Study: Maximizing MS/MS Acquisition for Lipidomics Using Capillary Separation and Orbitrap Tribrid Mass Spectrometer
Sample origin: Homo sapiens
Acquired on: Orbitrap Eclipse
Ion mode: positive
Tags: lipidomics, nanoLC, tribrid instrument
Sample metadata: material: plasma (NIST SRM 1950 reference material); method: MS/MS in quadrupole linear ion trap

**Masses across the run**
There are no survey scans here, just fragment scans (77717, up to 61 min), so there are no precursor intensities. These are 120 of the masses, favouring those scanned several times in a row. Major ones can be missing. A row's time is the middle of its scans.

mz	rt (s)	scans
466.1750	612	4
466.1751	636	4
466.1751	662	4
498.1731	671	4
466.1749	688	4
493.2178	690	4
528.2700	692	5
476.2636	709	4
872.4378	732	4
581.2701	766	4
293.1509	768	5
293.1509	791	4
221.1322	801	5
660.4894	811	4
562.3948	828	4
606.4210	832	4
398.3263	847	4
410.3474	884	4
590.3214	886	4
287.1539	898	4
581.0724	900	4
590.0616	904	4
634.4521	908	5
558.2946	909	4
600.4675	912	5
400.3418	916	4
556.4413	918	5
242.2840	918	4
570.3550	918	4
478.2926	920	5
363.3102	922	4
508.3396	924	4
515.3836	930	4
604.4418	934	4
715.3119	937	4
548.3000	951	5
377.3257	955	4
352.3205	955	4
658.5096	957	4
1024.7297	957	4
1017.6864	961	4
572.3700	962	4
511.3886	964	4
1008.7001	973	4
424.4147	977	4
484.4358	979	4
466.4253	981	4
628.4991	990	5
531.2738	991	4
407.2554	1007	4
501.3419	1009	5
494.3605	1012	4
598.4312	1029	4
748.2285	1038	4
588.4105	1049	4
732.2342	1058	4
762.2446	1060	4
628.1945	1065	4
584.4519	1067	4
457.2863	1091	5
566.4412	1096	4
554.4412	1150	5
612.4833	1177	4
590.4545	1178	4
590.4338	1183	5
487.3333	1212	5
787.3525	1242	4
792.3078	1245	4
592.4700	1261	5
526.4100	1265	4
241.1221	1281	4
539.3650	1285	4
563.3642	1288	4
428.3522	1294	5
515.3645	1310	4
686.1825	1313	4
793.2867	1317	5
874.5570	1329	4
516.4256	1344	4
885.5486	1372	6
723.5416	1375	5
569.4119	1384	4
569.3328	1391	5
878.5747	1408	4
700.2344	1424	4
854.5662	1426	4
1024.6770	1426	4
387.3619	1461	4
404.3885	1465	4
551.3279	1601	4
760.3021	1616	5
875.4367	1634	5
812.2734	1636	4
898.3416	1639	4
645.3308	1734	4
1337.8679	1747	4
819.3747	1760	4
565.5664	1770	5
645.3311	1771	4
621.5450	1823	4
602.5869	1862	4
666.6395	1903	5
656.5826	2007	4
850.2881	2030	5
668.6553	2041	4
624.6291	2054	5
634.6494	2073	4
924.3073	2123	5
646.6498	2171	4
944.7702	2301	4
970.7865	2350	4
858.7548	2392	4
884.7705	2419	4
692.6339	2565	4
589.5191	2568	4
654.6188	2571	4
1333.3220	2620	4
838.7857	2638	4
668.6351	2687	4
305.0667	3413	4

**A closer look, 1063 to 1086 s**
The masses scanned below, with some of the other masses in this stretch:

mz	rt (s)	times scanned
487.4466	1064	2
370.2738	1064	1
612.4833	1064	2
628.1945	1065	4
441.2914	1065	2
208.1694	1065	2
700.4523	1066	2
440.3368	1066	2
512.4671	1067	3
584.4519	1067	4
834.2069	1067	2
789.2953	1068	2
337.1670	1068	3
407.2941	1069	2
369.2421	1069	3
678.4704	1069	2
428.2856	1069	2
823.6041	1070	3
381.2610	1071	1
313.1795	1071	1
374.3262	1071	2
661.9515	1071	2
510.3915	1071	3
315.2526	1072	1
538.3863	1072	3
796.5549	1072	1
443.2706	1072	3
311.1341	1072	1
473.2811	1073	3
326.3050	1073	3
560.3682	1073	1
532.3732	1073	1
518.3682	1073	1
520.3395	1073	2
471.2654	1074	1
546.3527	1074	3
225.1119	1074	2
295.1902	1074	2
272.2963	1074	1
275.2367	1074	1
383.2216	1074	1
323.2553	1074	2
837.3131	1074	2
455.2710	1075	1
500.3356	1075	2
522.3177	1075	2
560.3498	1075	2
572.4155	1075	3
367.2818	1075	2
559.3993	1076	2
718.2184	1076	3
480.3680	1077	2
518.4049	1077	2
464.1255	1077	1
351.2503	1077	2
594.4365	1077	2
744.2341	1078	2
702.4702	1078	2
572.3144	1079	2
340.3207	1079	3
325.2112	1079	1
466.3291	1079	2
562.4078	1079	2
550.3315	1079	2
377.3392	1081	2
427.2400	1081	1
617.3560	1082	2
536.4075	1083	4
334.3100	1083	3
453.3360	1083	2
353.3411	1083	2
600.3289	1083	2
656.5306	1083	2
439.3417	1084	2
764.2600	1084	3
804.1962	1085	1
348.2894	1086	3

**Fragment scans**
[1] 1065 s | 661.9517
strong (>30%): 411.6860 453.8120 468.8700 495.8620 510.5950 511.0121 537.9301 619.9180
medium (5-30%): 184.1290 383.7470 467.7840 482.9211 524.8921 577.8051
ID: Likely inorganic or metal-containing ion. Confidence 0.65.

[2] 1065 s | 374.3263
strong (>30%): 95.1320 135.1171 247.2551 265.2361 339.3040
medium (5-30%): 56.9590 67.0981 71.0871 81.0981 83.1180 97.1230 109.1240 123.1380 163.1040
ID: Ion formula C21H44NO4+; adduct and structure open. This scan alone may not settle the call. Much of the strong signal is not assigned to this ion.

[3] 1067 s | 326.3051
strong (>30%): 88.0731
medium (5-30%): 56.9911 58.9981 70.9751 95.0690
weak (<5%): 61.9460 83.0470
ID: Ion formula probably C20H40NO2+.

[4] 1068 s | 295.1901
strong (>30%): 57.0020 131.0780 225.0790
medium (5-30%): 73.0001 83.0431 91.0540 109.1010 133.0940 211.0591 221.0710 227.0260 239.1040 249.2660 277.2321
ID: No formula scored well. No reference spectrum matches.

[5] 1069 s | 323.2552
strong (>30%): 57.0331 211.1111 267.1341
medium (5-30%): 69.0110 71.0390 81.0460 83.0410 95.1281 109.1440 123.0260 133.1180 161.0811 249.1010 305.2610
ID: No formula scored well. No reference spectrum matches.

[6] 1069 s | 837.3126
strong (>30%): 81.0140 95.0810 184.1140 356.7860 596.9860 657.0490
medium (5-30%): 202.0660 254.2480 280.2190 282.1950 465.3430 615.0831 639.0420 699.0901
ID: No formula scored well. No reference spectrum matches.

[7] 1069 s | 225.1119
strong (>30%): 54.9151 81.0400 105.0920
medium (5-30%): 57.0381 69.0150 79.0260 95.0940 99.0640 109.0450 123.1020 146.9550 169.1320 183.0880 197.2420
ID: Ion formula C12H17O4+; adduct and structure open. This scan alone may not settle the call.

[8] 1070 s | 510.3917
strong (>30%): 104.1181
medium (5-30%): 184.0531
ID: Ion formula probably C26H57NO6P+. This scan alone may not settle the call. Much of the strong signal is not assigned to this ion.

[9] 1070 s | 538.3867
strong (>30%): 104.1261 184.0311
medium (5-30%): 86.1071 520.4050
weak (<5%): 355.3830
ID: Ion formula probably C27H57NO7P+.

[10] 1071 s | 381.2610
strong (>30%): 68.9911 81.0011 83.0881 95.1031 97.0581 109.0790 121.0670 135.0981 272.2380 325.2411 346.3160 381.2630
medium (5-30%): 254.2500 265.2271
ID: No formula scored well. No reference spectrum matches.

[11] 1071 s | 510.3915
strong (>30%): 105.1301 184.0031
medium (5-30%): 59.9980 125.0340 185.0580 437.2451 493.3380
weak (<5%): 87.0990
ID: Ion formula probably C26H57NO6P+. This scan alone may not settle the call. Much of the strong signal is not assigned to this ion.

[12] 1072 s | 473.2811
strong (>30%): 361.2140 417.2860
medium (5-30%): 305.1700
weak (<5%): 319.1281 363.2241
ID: Ion formula probably C28H42O4P+. This scan alone may not settle the call. Much of the strong signal is not assigned to this ion.

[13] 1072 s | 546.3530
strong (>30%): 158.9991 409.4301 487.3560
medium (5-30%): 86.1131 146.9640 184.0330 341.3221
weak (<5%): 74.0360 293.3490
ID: Ion formula C26H54NNaO7P+; adduct and structure open. This scan alone may not settle the call.

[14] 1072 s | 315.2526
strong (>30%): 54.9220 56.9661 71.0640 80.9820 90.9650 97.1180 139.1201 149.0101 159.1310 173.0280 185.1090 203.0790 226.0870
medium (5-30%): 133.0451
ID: Ion formula probably C18H35O4+. This scan alone may not settle the call. Much of the strong signal is not assigned to this ion.

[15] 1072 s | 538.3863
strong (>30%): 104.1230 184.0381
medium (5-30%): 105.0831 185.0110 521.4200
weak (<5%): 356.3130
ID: Ion formula probably C27H57NO7P+. This scan alone may not settle the call.

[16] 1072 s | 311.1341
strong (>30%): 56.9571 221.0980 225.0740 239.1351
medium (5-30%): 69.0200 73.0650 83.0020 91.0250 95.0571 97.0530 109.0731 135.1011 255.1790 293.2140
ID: Losses from the precursor: C6H8O6 to 135.1011. No formula scored well. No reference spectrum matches.

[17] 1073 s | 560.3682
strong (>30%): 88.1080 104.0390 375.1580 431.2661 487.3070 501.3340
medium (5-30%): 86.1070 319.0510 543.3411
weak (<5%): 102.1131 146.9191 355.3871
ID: Probably PC O-19:0, C27H56NO7P, as [M+Na]+. This scan alone may not settle the call. Confidence 0.79.
Peak formulas, by exact mass: 501.3340 = C27H50O6P+; 543.3411 = C27H53NaO7P+ loss of NH3

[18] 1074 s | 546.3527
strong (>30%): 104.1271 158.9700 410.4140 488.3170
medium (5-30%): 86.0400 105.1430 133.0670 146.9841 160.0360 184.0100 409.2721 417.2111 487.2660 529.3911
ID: Ion formula probably C26H54NNaO7P+.

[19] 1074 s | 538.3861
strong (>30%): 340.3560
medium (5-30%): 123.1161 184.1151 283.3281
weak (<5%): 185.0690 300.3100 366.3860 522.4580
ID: Appears at about the same time as scan 17, and the two masses fit one molecule, C27H56NO7P, as [M+Na]+ there and [M+H]+ here. That would make the ion C27H57NO7P+.
Peak formulas, by exact mass: 123.1161 = C9H15+; 340.3560 = C22H46NO+

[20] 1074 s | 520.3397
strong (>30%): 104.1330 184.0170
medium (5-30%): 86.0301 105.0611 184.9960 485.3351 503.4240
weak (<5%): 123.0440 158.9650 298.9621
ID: Ion formula C26H51NO7P+; adduct and structure open. This scan alone may not settle the call.

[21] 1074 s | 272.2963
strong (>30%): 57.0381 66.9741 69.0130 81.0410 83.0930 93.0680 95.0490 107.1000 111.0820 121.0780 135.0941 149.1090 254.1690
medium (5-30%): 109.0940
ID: No formula scored well. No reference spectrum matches.

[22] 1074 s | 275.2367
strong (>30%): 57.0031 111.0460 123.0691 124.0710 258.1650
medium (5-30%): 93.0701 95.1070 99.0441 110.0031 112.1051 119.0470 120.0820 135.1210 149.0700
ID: No formula scored well. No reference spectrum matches.

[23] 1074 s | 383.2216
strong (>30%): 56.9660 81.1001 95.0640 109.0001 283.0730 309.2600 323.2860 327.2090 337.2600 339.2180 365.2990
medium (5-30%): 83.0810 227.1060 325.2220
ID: No formula scored well. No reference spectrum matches.

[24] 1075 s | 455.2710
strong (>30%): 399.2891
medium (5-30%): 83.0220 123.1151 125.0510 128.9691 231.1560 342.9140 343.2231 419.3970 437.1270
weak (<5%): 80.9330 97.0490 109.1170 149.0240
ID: Ion formula probably C28H40O3P+. Another ion of the same compound would help confirm this.

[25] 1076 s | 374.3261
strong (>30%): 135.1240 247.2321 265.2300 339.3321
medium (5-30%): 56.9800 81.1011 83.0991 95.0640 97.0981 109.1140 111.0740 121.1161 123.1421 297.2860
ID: No formula scored well. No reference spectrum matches.

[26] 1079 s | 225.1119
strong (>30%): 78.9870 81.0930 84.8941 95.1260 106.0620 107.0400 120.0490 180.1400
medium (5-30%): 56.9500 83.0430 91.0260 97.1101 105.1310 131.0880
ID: Ion formula C12H17O4+; adduct and structure open. This scan alone may not settle the call. Much of the strong signal is not assigned to this ion.

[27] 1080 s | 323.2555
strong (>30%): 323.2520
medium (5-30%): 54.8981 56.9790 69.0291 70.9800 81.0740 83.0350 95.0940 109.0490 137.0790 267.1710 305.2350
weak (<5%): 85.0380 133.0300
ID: No formula scored well. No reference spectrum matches.

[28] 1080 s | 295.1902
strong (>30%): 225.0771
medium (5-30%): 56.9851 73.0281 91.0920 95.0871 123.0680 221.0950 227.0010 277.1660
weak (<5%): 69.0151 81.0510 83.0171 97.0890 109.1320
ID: Ion formula probably C17H27O4+. Much of the strong signal is not assigned to this ion.

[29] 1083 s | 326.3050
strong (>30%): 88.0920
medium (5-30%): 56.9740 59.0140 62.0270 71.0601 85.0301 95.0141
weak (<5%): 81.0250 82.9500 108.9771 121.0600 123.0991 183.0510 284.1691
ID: Ion formula probably C20H40NO2+. Much of the strong signal is not assigned to this ion.

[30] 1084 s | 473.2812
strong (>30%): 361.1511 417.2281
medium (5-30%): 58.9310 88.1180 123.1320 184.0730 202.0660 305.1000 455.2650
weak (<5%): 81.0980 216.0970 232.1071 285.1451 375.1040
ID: Ion formula probably C28H42O4P+. This scan alone may not settle the call. Much of the strong signal is not assigned to this ion.

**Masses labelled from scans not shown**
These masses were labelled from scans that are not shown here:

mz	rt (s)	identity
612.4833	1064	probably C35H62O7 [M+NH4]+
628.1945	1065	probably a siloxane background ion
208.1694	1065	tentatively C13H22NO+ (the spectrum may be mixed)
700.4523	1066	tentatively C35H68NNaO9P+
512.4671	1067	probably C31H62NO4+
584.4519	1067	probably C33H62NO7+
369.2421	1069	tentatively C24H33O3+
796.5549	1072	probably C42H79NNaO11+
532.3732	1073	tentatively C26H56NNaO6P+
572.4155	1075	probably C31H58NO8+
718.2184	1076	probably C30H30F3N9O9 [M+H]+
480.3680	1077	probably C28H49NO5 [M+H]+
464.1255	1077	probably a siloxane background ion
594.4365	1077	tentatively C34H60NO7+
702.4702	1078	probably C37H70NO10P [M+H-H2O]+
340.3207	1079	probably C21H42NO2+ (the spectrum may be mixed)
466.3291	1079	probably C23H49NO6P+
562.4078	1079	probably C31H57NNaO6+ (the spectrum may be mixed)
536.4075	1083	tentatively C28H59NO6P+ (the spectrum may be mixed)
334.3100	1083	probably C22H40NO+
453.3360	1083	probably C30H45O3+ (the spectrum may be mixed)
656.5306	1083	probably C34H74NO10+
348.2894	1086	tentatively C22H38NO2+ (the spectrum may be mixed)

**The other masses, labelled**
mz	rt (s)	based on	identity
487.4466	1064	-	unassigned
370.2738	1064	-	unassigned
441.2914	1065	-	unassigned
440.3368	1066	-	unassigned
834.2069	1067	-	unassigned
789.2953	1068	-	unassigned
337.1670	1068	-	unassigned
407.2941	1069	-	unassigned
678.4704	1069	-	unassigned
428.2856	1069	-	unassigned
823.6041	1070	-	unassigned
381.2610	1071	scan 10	unassigned
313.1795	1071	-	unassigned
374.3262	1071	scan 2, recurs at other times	probably C21H44NO4+ (the spectrum may be mixed) (perhaps background, or a peak's tail)
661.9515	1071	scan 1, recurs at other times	probably an inorganic or metal-containing ion (perhaps background, or a peak's tail)
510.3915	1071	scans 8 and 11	tentatively C26H57NO6P+ (the spectrum may be mixed)
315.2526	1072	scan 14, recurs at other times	tentatively C18H35O4+ (the spectrum may be mixed) (perhaps background, or a peak's tail)
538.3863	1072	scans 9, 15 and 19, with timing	probably [M+H]+ of the molecule that gives 560.3682 (likely PC O-19:0)
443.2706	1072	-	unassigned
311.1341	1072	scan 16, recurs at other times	unassigned (perhaps background, or a peak's tail)
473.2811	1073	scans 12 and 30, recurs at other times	tentatively C28H42O4P+ (the spectrum may be mixed) (perhaps background, or a peak's tail)
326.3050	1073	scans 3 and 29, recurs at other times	tentatively C20H40NO2+ (perhaps background, or a peak's tail)
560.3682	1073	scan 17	likely PC O-19:0, C27H56NO7P [M+Na]+
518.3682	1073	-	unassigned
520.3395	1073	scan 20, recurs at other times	probably C26H51NO7P+ (perhaps background, or a peak's tail)
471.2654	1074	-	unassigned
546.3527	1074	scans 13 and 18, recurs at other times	probably C26H54NNaO7P+ (perhaps background, or a peak's tail)
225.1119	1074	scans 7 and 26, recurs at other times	probably C12H17O4+ (perhaps background, or a peak's tail)
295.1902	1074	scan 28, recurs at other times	tentatively C17H27O4+ (the spectrum may be mixed) (perhaps background, or a peak's tail)
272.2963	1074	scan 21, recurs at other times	unassigned (perhaps background, or a peak's tail)
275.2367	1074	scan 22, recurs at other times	unassigned (perhaps background, or a peak's tail)
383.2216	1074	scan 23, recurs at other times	unassigned (perhaps background, or a peak's tail)
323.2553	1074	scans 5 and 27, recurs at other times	unassigned (perhaps background, or a peak's tail)
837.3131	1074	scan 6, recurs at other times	unassigned (perhaps background, or a peak's tail)
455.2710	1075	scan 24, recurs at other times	tentatively C28H40O3P+ (perhaps background, or a peak's tail)
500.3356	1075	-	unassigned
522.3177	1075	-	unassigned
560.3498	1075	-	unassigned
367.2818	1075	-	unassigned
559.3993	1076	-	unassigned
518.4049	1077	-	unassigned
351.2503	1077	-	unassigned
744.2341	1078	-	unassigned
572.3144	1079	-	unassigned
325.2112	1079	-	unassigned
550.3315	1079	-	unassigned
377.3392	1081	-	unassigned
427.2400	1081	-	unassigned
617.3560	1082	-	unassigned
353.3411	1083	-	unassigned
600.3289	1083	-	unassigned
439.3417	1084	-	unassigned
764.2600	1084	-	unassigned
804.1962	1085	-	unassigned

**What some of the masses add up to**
- At 1073 s, 2 masses probably come from one molecule, likely PC O-19:0 (C27H56NO7P): 560.3682 [M+Na]+ and 538.3863 [M+H]+.